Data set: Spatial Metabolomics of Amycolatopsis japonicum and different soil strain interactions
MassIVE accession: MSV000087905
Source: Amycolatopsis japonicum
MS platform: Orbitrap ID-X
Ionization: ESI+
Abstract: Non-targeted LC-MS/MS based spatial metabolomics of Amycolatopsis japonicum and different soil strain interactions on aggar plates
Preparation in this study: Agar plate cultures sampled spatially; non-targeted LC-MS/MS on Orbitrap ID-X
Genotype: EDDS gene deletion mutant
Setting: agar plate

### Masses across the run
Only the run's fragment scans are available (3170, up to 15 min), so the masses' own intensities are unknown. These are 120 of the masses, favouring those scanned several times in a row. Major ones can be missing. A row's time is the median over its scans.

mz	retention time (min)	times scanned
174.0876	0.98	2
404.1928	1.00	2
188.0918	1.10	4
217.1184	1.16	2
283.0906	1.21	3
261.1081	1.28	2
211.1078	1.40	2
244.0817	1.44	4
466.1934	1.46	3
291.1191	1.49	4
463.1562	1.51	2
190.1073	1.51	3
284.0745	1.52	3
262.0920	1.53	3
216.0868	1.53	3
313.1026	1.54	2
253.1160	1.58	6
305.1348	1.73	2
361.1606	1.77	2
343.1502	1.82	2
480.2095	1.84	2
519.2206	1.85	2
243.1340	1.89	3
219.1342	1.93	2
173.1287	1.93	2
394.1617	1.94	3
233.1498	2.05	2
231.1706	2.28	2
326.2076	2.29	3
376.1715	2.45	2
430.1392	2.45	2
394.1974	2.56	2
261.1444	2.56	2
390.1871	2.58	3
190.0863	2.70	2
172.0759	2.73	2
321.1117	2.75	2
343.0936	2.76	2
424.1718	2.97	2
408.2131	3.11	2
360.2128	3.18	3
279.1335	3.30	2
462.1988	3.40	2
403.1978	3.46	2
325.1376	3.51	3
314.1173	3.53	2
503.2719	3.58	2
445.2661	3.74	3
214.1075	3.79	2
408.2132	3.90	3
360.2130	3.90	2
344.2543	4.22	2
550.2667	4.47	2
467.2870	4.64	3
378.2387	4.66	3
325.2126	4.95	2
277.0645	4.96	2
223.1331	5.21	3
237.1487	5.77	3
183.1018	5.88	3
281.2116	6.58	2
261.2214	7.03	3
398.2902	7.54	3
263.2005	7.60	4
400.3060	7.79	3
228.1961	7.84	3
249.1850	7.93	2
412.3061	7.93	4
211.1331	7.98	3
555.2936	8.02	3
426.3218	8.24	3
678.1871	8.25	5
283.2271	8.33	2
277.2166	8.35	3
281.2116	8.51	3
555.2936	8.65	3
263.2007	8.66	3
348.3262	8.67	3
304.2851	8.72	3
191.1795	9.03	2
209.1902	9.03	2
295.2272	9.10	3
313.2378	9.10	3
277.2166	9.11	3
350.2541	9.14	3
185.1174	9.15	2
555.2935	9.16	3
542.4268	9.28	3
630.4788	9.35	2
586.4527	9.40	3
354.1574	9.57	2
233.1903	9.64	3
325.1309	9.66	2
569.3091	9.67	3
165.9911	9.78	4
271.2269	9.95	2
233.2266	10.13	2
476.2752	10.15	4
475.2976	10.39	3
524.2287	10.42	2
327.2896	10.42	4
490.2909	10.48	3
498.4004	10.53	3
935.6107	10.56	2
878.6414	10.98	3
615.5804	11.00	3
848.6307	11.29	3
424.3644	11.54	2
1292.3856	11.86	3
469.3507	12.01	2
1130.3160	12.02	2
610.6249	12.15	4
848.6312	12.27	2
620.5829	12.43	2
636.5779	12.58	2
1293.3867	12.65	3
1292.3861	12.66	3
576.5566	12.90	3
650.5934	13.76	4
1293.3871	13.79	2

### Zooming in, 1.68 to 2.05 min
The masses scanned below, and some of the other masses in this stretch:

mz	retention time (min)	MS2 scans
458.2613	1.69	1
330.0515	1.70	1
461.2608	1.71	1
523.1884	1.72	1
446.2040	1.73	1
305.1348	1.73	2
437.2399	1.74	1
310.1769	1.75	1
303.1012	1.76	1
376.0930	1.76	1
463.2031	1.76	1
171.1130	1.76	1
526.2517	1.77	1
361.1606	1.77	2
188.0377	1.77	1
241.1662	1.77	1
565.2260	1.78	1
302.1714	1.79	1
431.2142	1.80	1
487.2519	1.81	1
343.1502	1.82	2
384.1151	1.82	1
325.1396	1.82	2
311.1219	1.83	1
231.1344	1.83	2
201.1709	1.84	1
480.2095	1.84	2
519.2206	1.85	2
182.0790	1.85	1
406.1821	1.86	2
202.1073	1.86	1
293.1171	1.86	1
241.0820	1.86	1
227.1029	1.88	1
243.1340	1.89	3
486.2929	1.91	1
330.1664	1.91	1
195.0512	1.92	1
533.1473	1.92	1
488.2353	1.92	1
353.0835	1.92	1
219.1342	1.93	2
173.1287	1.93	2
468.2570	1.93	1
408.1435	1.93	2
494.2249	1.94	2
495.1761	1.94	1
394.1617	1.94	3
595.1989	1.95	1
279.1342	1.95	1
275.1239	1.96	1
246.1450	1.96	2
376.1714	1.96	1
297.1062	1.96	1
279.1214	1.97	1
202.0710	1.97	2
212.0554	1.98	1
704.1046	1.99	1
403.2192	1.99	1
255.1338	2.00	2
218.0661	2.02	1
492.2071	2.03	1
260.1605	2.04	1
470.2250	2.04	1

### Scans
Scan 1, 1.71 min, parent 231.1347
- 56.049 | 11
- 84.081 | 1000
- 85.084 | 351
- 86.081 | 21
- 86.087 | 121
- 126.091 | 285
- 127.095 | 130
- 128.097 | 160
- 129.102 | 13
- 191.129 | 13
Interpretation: Likely N,N'-Diacetyl-lysine, CC(=O)NCCCCC(NC(C)=O)C(=O)O (C10H18N2O4, [M+H]+). Confidence 0.75.
Assigned peaks:
- 126.091 = C7H12NO+
- 84.081 = C5H10N+
Chance of each structure for C10H18N2O4 [M+H]+:
- N,N'-Diacetyl-lysine, CC(=O)NCCCCC(NC(C)=O)C(=O)O, p=0.75
- not listed, p=0.25

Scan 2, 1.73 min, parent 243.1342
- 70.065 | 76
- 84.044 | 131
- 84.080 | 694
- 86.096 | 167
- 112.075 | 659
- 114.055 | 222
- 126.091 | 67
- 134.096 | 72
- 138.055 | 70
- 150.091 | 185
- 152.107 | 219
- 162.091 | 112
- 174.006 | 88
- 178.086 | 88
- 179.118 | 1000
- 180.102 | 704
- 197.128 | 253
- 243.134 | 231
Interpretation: Composition C11H19N2O4+; not identified further. May be an in-source fragment. Confidence 0.99.
Assigned peaks:
- 243.134 = C11H19N2O4+ (precursor)
- 197.128 = C10H17N2O2+
- 180.102 = C10H14NO2+
- 179.118 = C10H15N2O+
- 178.086 = C10H12NO2+
- 162.091 = C10H12NO+
- 152.107 = C9H14NO+
- 150.091 = C9H12NO+
- 138.055 = C7H8NO2+
- 134.096 = C9H12N+
- 126.091 = C7H12NO+
- 114.055 = C5H8NO2+
- 112.075 = C6H10NO+
- 86.096 = C5H12N+
- 84.080 = C5H10N+
- 84.044 = C4H6NO+
- 70.065 = C4H8N+

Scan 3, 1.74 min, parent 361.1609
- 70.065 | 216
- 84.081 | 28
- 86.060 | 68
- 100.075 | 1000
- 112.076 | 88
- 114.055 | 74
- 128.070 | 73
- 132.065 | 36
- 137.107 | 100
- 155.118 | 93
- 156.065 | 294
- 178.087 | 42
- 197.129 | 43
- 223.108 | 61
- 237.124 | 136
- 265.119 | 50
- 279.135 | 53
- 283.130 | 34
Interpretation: Best ion formula, uncertain: C15H25N2O8+. Confidence 0.52.
Assigned peaks:
- 265.119 = C13H17N2O4+
- 237.124 = C12H17N2O3+
- 223.108 = C11H15N2O3+
- 197.129 = C10H17N2O2+
- 178.087 = C10H12NO2+
- 156.065 = C7H10NO3+
- 155.118 = C8H15N2O+
- 137.107 = C8H13N2+
- 128.070 = C6H10NO2+
- 114.055 = C5H8NO2+
- 112.076 = C6H10NO+
- 100.075 = C5H10NO+
- 86.060 = C4H8NO+
- 70.065 = C4H8N+

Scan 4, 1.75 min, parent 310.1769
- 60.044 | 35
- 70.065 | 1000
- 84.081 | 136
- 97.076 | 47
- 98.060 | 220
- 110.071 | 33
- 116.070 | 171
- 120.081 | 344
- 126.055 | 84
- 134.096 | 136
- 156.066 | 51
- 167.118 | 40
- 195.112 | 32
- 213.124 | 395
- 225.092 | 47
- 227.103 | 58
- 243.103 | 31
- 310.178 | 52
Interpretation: Likely Pro-Pro-Pro, O=C(O)C1CCCN1C(=O)C1CCCN1C(=O)C1CCCN1 or a close isomer (C15H23N3O4, [M+H]+). Confidence 0.76. Likely class: Polypeptides.
Assigned peaks:
- 310.178 = C15H24N3O4+ (precursor)
- 227.103 = C10H15N2O4+
- 213.124 = C10H17N2O3+
- 156.066 = C7H10NO3+
- 134.096 = C9H12N+
- 126.055 = C6H8NO2+
- 120.081 = C8H10N+
- 116.070 = C5H10NO2+
- 98.060 = C5H8NO+
- 97.076 = C5H9N2+
- 84.081 = C5H10N+
- 70.065 = C4H8N+

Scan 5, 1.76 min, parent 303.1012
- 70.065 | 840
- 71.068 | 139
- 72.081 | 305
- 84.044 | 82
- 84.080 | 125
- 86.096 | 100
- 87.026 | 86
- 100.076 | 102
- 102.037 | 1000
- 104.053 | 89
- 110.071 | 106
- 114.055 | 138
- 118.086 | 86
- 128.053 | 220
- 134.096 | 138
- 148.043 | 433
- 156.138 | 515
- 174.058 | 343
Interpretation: Likely formula C12H18N2O5S ([M+H]+, ion C12H19N2O5S+). Confidence 0.83.
Assigned peaks:
- 174.058 = C7H12NO2S+
- 156.138 = C9H18NO+
- 148.043 = C5H10NO2S+
- 134.096 = C9H12N+
- 128.053 = C6H10NS+
- 118.086 = C5H12NO2+
- 114.055 = C5H8NO2+
- 104.053 = C4H10NS+
- 102.037 = C4H8NS+
- 100.076 = C5H10NO+
- 87.026 = C4H7S+
- 86.096 = C5H12N+
- 84.080 = C5H10N+
- 84.044 = C4H6NO+
- 72.081 = C4H10N+
- 70.065 = C4H8N+

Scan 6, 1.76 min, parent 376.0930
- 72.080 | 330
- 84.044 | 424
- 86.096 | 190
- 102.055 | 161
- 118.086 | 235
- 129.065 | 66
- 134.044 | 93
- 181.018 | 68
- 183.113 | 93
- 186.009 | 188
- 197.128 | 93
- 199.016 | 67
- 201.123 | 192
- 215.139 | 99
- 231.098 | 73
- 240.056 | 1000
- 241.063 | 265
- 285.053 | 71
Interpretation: Small ions: 129.065 C5H9N2O2+, 118.086 C5H12NO2+, 102.055 C4H8NO2+, 86.096 C5H12N+, 84.044 C4H6NO+, 72.080 C4H10N+.

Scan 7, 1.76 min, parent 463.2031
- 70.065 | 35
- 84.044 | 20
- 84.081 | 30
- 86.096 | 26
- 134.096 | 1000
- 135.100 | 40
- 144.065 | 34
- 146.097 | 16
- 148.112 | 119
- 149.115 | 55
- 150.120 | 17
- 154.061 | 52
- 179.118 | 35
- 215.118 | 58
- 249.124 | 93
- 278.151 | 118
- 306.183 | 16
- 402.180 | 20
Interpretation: Small ions: 154.061 C6H8N3O2+, 148.112 C10H14N+, 134.096 C9H12N+.

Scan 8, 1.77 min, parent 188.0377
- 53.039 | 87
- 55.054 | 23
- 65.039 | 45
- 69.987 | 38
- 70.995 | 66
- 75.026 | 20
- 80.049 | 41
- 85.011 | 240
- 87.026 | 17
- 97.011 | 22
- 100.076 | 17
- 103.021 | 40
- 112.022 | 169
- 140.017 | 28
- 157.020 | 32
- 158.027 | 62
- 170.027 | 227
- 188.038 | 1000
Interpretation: Likely formula C7H9NO3S ([M+H]+, ion C7H10NO3S+). Confidence 0.99.
Assigned peaks:
- 188.038 = C7H10NO3S+ (precursor)
- 170.027 = C7H8NO2S+
- 158.027 = C6H8NO2S+
- 157.020 = C6H7NO2S+•
- 140.017 = C6H6NOS+
- 112.022 = C5H6NS+
- 103.021 = C4H7OS+
- 100.076 = C5H10NO+
- 97.011 = C5H5S+
- 87.026 = C4H7S+
- 85.011 = C4H5S+
- 80.049 = C5H6N+
- 75.026 = C3H7S+
- 70.995 = C3H3S+
- 65.039 = C5H5+
- 55.054 = C4H7+
- 53.039 = C4H5+
Chance of each structure for C7H9NO3S [M+H]+:
- 5-(2-hydroxyethyl)-4-methyl-1,3-thiazole-2-carboxylic acid, Cc1nc(C(=O)O)sc1CCO, p=0.20
- not listed, p=0.80

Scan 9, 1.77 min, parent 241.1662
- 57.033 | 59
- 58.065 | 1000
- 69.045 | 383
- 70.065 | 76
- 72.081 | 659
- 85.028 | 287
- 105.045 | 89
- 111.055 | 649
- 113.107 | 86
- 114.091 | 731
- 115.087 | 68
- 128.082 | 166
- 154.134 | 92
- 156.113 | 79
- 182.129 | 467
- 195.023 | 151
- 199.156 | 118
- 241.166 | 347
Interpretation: Precursor loses C2H2O to 199.156. Candidate ion formulas, none certain: C11H21N4O2+, score 0.50. Under C11H21N4O2+: assigned ions: 199.156 C9H19N4O+, 182.129 C9H16N3O+, 156.113 C7H14N3O+, 154.134 C8H16N3+, 128.082 C5H10N3O+, 115.087 C5H11N2O+, 114.091 C6H12NO+, 113.107 C6H13N2+, 111.055 C5H7N2O+, 105.045 C6H5N2+, 85.028 C4H5O2+, 72.081 C4H10N+, 70.065 C4H8N+, 69.045 C3H5N2+, 58.065 C3H8N+, 57.033 C3H5O+.

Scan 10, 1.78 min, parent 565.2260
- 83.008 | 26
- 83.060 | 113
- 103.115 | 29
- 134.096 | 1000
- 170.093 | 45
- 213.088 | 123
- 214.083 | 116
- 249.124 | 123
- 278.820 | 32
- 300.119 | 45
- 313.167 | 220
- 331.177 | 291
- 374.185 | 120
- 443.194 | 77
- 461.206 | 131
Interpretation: Small ions: 134.096 C9H12N+, 83.060 C4H7N2+.

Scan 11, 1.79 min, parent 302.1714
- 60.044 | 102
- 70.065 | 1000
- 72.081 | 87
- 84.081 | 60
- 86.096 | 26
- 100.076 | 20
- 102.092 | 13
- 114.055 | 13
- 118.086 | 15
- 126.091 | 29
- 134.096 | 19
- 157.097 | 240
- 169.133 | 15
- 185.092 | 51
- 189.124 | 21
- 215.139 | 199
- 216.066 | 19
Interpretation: Likely Ser-Pro-Val, CC(C)C(NC(=O)C1CCCN1C(=O)C(N)CO)C(=O)O or a close isomer (C13H23N3O5, [M+H]+). Confidence 0.73.
Assigned peaks:
- 215.139 = C10H19N2O3+
- 185.092 = C8H13N2O3+
- 157.097 = C7H13N2O2+
- 84.081 = C5H10N+
- 72.081 = C4H10N+
- 70.065 = C4H8N+
- 60.044 = C2H6NO+

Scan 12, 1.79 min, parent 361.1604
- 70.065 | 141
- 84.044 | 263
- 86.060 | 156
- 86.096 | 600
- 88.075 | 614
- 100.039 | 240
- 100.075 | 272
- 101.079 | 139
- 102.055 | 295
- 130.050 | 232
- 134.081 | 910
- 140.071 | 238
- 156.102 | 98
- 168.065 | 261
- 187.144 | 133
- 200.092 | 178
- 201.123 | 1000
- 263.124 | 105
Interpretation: Best ion formula, uncertain: C15H25N2O8+. Confidence 0.63.
Assigned peaks:
- 263.124 = C10H19N2O6+
- 201.123 = C9H17N2O3+
- 200.092 = C9H14NO4+
- 187.144 = C9H19N2O2+
- 168.065 = C8H10NO3+
- 156.102 = C8H14NO2+
- 140.071 = C7H10NO2+
- 134.081 = C5H12NO3+
- 130.050 = C5H8NO3+
- 102.055 = C4H8NO2+
- 100.075 = C5H10NO+
- 100.039 = C4H6NO2+
- 88.075 = C4H10NO+
- 86.096 = C5H12N+
- 86.060 = C4H8NO+
- 84.044 = C4H6NO+
- 70.065 = C4H8N+

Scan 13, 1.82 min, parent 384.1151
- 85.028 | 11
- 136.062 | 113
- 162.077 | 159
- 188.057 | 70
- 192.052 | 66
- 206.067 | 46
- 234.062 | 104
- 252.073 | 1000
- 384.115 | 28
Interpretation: [M+H]+ of S-N6-succinyladenosine (C14H17N5O8); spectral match. c1nc2c(NC(CC(=O)O)C(=O)O)ncnc2n1C1OC(CO)C(O)C1O.
Assigned peaks:
- 384.115 = C14H18N5O8+ (precursor)
- 252.073 = C9H10N5O4+ from *n1cnc2c(NC(CC(=O)O)C(=O)O)ncnc21
- 234.062 = C9H8N5O3+
- 206.067 = C8H8N5O2+
- 192.052 = C7H6N5O2+
- 188.057 = C8H6N5O+
- 162.077 = C7H8N5+
- 136.062 = C5H6N5+ protonated adenine
- 85.028 = C4H5O2+

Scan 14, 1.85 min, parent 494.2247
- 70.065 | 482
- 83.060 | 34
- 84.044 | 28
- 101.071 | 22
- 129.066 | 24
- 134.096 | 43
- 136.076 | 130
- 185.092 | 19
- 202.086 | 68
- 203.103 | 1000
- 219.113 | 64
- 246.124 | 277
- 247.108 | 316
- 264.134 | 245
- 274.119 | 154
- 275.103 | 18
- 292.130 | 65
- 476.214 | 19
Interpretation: Likely formula C22H31N5O8 ([M+H]+, ion C22H32N5O8+). Confidence 1.00.
Assigned peaks:
- 292.130 = C14H18N3O4+
- 274.119 = C14H16N3O3+
- 264.134 = C13H18N3O3+
- 247.108 = C13H15N2O3+
- 246.124 = C13H16N3O2+
- 219.113 = C12H15N2O2+
- 203.103 = C8H15N2O4+
- 202.086 = C12H12NO2+
- 136.076 = C8H10NO+
- 134.096 = C9H12N+
- 70.065 = C4H8N+
Chance of each structure for C22H31N5O8 [M+H]+:
- NC(=O)CCC(N)C(=O)NC(Cc1ccc(O)cc1)C(=O)N1CCCC1C(=O)NC(CO)C(=O)O (in silico), p=0.22
- not listed, p=0.78

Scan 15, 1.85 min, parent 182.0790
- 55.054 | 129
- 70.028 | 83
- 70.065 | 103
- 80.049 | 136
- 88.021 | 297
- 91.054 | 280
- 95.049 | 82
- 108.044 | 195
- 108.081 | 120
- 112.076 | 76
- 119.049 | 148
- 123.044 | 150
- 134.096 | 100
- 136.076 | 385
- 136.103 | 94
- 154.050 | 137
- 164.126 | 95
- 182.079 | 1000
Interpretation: Likely formula C7H13NO3 ([M+Na]+, ion C7H13NNaO3+). This scan alone may not settle the call. Confidence 0.88.
Assigned peaks:
- 182.079 = C7H13NNaO3+ (precursor)
- 123.044 = C7H7O2+
- 112.076 = C6H10NO+
- 108.081 = C7H10N+
- 108.044 = C6H6NO+
- 95.049 = C6H7O+
- 91.054 = C7H7+
- 80.049 = C5H6N+
- 70.065 = C4H8N+
- 70.028 = C3H4NO+
- 55.054 = C4H7+

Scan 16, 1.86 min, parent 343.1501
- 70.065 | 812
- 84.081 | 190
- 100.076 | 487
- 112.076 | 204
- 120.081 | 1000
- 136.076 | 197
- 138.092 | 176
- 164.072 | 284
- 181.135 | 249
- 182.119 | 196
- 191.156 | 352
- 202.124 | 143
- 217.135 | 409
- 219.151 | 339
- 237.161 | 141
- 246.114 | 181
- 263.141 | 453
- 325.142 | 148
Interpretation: Best ion formula, uncertain: C15H23N2O7+. Another ion of the same compound would help confirm this.

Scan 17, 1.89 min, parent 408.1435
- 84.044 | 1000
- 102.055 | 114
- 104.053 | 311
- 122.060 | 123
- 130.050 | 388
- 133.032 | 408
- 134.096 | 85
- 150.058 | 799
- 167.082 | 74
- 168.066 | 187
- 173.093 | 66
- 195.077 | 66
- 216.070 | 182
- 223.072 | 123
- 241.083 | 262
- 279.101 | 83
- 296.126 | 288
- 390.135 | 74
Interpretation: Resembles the [M+H]+ spectrum of gamma-Glutamylmethionine (CSCCC(N=C(O)CCC(N)C(=O)O)C(=O)O, m/z 279.1009); the precursor differs by +C5H7NO3. So [M+H]+ of C15H25N3O8S. The formula is firmer than the structure.
Assigned peaks:
- 279.101 = C10H19N2O5S+
- 216.070 = C9H14NO3S+
- 168.066 = C8H10NO3+
- 150.058 = C5H12NO2S+
- 133.032 = C5H9O2S+
- 130.050 = C5H8NO3+
- 122.060 = C7H8NO+
- 104.053 = C4H10NS+
- 102.055 = C4H8NO2+
- 84.044 = C4H6NO+

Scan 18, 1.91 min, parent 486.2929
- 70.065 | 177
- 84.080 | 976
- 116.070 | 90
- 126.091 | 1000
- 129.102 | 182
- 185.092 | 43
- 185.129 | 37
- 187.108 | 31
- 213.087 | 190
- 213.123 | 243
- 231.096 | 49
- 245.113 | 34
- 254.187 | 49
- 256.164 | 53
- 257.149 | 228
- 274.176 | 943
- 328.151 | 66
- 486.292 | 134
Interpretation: Small ions: 129.102 C6H13N2O+, 126.091 C7H12NO+, 116.070 C5H10NO2+, 84.080 C5H10N+, 70.065 C4H8N+. Candidate ion formulas, none certain: C22H40N5O7+, score 0.41.

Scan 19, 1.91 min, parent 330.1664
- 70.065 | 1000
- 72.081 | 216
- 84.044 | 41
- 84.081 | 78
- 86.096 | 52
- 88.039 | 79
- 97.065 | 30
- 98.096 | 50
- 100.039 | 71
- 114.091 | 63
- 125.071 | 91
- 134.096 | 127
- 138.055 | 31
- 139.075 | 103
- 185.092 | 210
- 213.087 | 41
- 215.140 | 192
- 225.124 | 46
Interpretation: [M+H]+ of C14H23N3O6; a weak lead is Asp-Pro-Val, CC(C)C(NC(=O)C1CCCN1C(=O)C(N)CC(=O)O)C(=O)O or something close to it. Confidence 0.65. Likely class: Carboxylic acids and derivatives.
Assigned peaks:
- 225.124 = C11H17N2O3+
- 215.140 = C10H19N2O3+
- 213.087 = C9H13N2O4+
- 185.092 = C8H13N2O3+
- 139.075 = C8H11O2+
- 134.096 = C9H12N+
- 125.071 = C6H9N2O+
- 114.091 = C6H12NO+
- 100.039 = C4H6NO2+
- 98.096 = C6H12N+
- 88.039 = C3H6NO2+
- 86.096 = C5H12N+
- 84.081 = C5H10N+
- 84.044 = C4H6NO+
- 72.081 = C4H10N+
- 70.065 = C4H8N+

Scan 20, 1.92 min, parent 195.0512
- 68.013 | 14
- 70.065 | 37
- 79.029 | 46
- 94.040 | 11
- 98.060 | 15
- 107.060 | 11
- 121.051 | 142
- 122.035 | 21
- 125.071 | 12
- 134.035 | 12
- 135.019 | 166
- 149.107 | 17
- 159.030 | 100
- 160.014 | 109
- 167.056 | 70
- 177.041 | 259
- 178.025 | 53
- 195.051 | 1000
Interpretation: [M+H]+ of C7H6N4O3; best candidate, uncertain: Nc1nc2[nH]cc(C(=O)O)c2c(=O)[nH]1. Confidence 0.60.
Assigned peaks:
- 195.051 = C7H7N4O3+ (precursor)
- 178.025 = C7H4N3O3+
- 177.041 = C7H5N4O2+
- 167.056 = C6H7N4O2+
- 134.035 = C6H4N3O+
- 122.035 = C5H4N3O+
- 121.051 = C5H5N4+
- 107.060 = C6H7N2+
- 94.040 = C4H4N3+
- 79.029 = C4H3N2+
- 68.013 = C3H2NO+
Chance of each structure for C7H6N4O3 [M+H]+:
- Nc1nc2[nH]cc(C(=O)O)c2c(=O)[nH]1, p=0.60
- Nc1nc2c(C(=O)O)c[nH]c2c(=O)[nH]1, p=0.05
- not listed, p=0.35

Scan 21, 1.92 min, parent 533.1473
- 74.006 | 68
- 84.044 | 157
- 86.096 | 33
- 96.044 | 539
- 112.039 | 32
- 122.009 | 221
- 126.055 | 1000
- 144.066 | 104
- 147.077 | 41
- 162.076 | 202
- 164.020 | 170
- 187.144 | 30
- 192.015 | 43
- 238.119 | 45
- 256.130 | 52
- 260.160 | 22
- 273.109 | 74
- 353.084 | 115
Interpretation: Likely formula C18H32N2O12S2 ([M+H]+, ion C18H33N2O12S2+). Confidence 0.89.
Assigned peaks:
- 273.109 = C12H21N2OS2+
- 192.015 = C6H10NO2S2+
- 164.020 = C5H10NOS2+
- 162.076 = C6H12NO4+
- 147.077 = C5H11N2O3+
- 144.066 = C6H10NO3+
- 126.055 = C6H8NO2+
- 122.009 = C3H8NS2+
- 96.044 = C5H6NO+
- 84.044 = C4H6NO+
- 74.006 = C2H4NS+
Chance of each structure for C18H32N2O12S2 [M+H]+:
- CSSCC(NC(C)=O)C(=O)NC1C(OC2C(O)C(O)C(O)C(O)C2O)OC(CO)C(O)C1O (in silico), p=0.19
- not listed, p=0.81

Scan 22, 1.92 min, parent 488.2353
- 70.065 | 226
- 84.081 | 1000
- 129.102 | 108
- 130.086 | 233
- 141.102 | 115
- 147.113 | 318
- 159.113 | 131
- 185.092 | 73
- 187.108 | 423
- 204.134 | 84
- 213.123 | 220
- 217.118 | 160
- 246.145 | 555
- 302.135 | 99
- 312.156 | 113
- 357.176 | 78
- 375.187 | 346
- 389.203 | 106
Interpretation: Likely formula C20H33N5O9 ([M+H]+, ion C20H34N5O9+). Confidence 0.86. Likely class: Carboxylic acids and derivatives.
Assigned peaks:
- 389.203 = C16H29N4O7+
- 375.187 = C15H27N4O7+
- 357.176 = C15H25N4O6+
- 312.156 = C14H22N3O5+
- 302.135 = C12H20N3O6+
- 246.145 = C10H20N3O4+
- 217.118 = C9H17N2O4+
- 213.123 = C10H17N2O3+
- 204.134 = C8H18N3O3+
- 187.108 = C8H15N2O3+
- 185.092 = C8H13N2O3+
- 159.113 = C7H15N2O2+
- 147.113 = C6H15N2O2+
- 141.102 = C7H13N2O+
- 130.086 = C6H12NO2+
- 129.102 = C6H13N2O+
- 84.081 = C5H10N+
- 70.065 = C4H8N+

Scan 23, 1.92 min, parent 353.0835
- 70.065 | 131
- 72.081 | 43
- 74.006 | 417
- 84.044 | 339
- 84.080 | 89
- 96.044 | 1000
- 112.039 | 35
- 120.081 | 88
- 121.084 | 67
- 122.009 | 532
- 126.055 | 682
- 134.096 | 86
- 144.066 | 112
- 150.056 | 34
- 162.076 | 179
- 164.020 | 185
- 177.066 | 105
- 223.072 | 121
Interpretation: Best ion formula, uncertain: C12H21N2O6S2+. Confidence 0.73.
Assigned peaks:
- 177.066 = C9H9N2O2+
- 164.020 = C5H10NOS2+
- 162.076 = C6H12NO4+
- 144.066 = C6H10NO3+
- 134.096 = C9H12N+
- 126.055 = C6H8NO2+
- 120.081 = C8H10N+
- 96.044 = C5H6NO+
- 84.080 = C5H10N+
- 84.044 = C4H6NO+
- 74.006 = C2H4NS+
- 72.081 = C4H10N+
- 70.065 = C4H8N+

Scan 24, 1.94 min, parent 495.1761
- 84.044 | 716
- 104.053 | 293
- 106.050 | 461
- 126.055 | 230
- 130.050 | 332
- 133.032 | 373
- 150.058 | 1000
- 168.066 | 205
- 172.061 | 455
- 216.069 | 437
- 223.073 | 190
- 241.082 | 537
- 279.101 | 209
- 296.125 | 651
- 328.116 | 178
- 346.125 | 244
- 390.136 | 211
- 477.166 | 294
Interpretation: Precursor loses H2O to 477.166. Small ions: 172.061 C7H10NO4+, 168.066 C8H10NO3+, 130.050 C5H8NO3+, 126.055 C6H8NO2+, 106.050 C3H8NO3+, 84.044 C4H6NO+. Candidate ion formulas, none certain: C18H31N4O10S+, score 0.26.

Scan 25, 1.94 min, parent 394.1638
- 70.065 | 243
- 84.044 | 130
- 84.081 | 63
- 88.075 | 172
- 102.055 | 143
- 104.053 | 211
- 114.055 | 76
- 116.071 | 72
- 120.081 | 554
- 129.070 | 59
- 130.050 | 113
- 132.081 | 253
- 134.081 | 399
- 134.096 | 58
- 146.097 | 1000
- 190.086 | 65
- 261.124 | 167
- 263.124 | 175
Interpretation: Small ions: 146.097 C10H12N+, 134.096 C9H12N+, 134.081 C5H12NO3+, 132.081 C9H10N+, 130.050 C5H8NO3+, 129.070 C10H9+, 120.081 C8H10N+, 116.071 C5H10NO2+, 114.055 C5H8NO2+, 102.055 C4H8NO2+, 88.075 C4H10NO+, 84.081 C5H10N+, 84.044 C4H6NO+, 70.065 C4H8N+. Candidate ion formulas, none certain: C15H28N3O7S+, score 0.12.

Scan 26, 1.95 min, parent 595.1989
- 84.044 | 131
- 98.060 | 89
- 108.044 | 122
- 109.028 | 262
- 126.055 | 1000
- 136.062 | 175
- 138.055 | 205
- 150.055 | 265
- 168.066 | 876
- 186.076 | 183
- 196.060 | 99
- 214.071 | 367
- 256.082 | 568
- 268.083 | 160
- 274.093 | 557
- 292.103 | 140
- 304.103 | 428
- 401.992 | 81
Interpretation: Candidate ion formulas, none certain: C23H35N2O16+, score 0.53. Under C23H35N2O16+: fragments: 304.103 C12H18NO8+, 292.103 C11H18NO8+, 274.093 C11H16NO7+, 256.082 C11H14NO6+, 214.071 C9H12NO5+, 196.060 C9H10NO4+, 186.076 C8H12NO4+, 168.066 C8H10NO3+, 150.055 C8H8NO2+, 138.055 C7H8NO2+, 126.055 C6H8NO2+, 109.028 C6H5O2+, 108.044 C6H6NO+, 98.060 C5H8NO+, 84.044 C4H6NO+.

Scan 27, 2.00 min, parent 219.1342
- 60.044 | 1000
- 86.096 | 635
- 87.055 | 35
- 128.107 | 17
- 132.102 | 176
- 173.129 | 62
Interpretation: C9H18N2O4, seen as [M+H]+. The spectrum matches Serylleucine, CC(C)CC(NC(=O)C(N)CO)C(=O)O (MSI level 2). Stereochemistry is not determined.
Assigned peaks:
- 173.129 = C8H17N2O2+
- 132.102 = C6H14NO2+
- 128.107 = C7H14NO+
- 87.055 = C3H7N2O+
- 86.096 = C5H12N+
- 60.044 = C2H6NO+

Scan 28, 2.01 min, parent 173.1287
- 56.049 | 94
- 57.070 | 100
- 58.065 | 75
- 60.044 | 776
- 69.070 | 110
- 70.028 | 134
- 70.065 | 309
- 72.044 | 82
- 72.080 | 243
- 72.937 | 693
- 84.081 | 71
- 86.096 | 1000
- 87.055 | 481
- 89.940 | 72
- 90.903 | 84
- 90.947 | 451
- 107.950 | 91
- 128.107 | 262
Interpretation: Composition C8H17N2O2+; not identified further. Confidence 0.99.
Assigned peaks:
- 128.107 = C7H14NO+
- 87.055 = C3H7N2O+
- 86.096 = C5H12N+
- 84.081 = C5H10N+
- 72.080 = C4H10N+
- 72.044 = C3H6NO+
- 70.065 = C4H8N+
- 70.028 = C3H4NO+
- 69.070 = C5H9+
- 60.044 = C2H6NO+
- 58.065 = C3H8N+
- 57.070 = C4H9+
- 56.049 = C3H6N+

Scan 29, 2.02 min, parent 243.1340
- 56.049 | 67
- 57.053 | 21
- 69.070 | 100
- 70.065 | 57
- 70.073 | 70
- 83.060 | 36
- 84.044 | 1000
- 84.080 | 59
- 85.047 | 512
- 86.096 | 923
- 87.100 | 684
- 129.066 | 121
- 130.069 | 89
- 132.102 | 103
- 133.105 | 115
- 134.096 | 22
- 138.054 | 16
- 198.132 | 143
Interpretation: Composition C11H19N2O4+; not identified further. Confidence 1.00.
Assigned peaks:
- 132.102 = C6H14NO2+
- 129.066 = C5H9N2O2+
- 86.096 = C5H12N+
- 84.080 = C5H10N+
- 84.044 = C4H6NO+
- 70.065 = C4H8N+
- 69.070 = C5H9+
- 56.049 = C3H6N+
Chance of each structure for C11H18N2O4 [M+H]+:
- Pyroglutamylleucine, CC(C)CC(NC(=O)C1CCC(=O)N1)C(=O)O, p=0.22
- PyroglutamylIsoleucine, CCC(C)C(NC(=O)C1CCC(=O)N1)C(=O)O, p=0.07
- not listed, p=0.71

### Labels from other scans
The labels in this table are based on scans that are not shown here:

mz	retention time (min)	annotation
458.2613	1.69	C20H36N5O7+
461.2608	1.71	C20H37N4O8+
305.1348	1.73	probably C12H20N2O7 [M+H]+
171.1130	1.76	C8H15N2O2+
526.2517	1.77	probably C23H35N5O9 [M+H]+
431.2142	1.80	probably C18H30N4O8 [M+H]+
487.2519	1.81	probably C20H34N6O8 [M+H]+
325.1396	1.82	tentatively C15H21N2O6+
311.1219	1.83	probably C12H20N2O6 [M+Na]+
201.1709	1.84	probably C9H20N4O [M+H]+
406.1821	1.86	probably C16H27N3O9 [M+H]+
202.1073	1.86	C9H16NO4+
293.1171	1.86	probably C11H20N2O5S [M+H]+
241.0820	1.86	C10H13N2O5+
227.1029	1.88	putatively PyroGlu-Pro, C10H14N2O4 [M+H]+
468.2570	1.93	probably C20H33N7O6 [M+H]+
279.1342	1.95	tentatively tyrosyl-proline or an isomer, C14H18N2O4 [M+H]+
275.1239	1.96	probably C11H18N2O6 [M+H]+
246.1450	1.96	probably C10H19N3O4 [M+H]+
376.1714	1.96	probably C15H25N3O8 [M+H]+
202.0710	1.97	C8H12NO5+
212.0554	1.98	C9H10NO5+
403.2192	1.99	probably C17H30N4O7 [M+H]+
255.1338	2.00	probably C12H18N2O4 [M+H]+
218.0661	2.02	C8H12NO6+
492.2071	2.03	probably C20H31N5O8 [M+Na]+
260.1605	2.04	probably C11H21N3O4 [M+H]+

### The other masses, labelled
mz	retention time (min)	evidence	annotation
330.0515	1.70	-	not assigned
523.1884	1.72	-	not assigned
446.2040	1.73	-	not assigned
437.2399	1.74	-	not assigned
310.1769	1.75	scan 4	likely Pro-Pro-Pro or an isomer, C15H23N3O4 [M+H]+
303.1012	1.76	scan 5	probably C12H18N2O5S [M+H]+
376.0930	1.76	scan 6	not assigned
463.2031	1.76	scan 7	not assigned
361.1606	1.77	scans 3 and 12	tentatively C15H25N2O8+
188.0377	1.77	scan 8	probably C7H9NO3S [M+H]+
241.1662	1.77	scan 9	not assigned
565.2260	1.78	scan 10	not assigned
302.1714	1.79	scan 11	likely Ser-Pro-Val or an isomer, C13H23N3O5 [M+H]+
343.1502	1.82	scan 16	tentatively C15H23N2O7+
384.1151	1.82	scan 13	putatively S-N6-succinyladenosine, C14H17N5O8 [M+H]+
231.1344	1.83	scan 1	likely N,N'-Diacetyl-lysine, C10H18N2O4 [M+H]+
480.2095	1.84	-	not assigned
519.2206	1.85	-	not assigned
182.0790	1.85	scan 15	probably C7H13NO3 [M+Na]+
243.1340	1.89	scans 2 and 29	C11H19N2O4+
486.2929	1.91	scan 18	not assigned
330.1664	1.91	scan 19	tentatively Asp-Pro-Val or an isomer, C14H23N3O6 [M+H]+
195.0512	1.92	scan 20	tentatively Nc1nc2[nH]cc(C(=O)O)c2c(=O)[nH]1, C7H6N4O3 [M+H]+
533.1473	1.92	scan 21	probably C18H32N2O12S2 [M+H]+
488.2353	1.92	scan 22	probably C20H33N5O9 [M+H]+
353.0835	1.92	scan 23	tentatively C12H21N2O6S2+
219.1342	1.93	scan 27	putatively Serylleucine or an isomer, C9H18N2O4 [M+H]+
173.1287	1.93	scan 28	C8H17N2O2+
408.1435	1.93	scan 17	probably C15H25N3O8S [M+H]+
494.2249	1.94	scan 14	probably C22H31N5O8 [M+H]+
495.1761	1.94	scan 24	not assigned
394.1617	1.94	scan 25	not assigned
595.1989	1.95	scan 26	not assigned
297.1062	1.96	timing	probably [M+Na]+ of the molecule that gives 275.1239 (C11H18N2O6)
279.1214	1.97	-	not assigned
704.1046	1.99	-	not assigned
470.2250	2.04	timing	probably [M+H]+ of the molecule that gives 492.2071 (C20H31N5O8)

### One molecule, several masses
- At 1.96 min, 2 masses probably come from one molecule, C11H18N2O6: 275.1239 [M+H]+ and 297.1062 [M+Na]+.
- At 2.03 min, 2 masses probably come from one molecule, C20H31N5O8: 492.2071 [M+Na]+ and 470.2250 [M+H]+.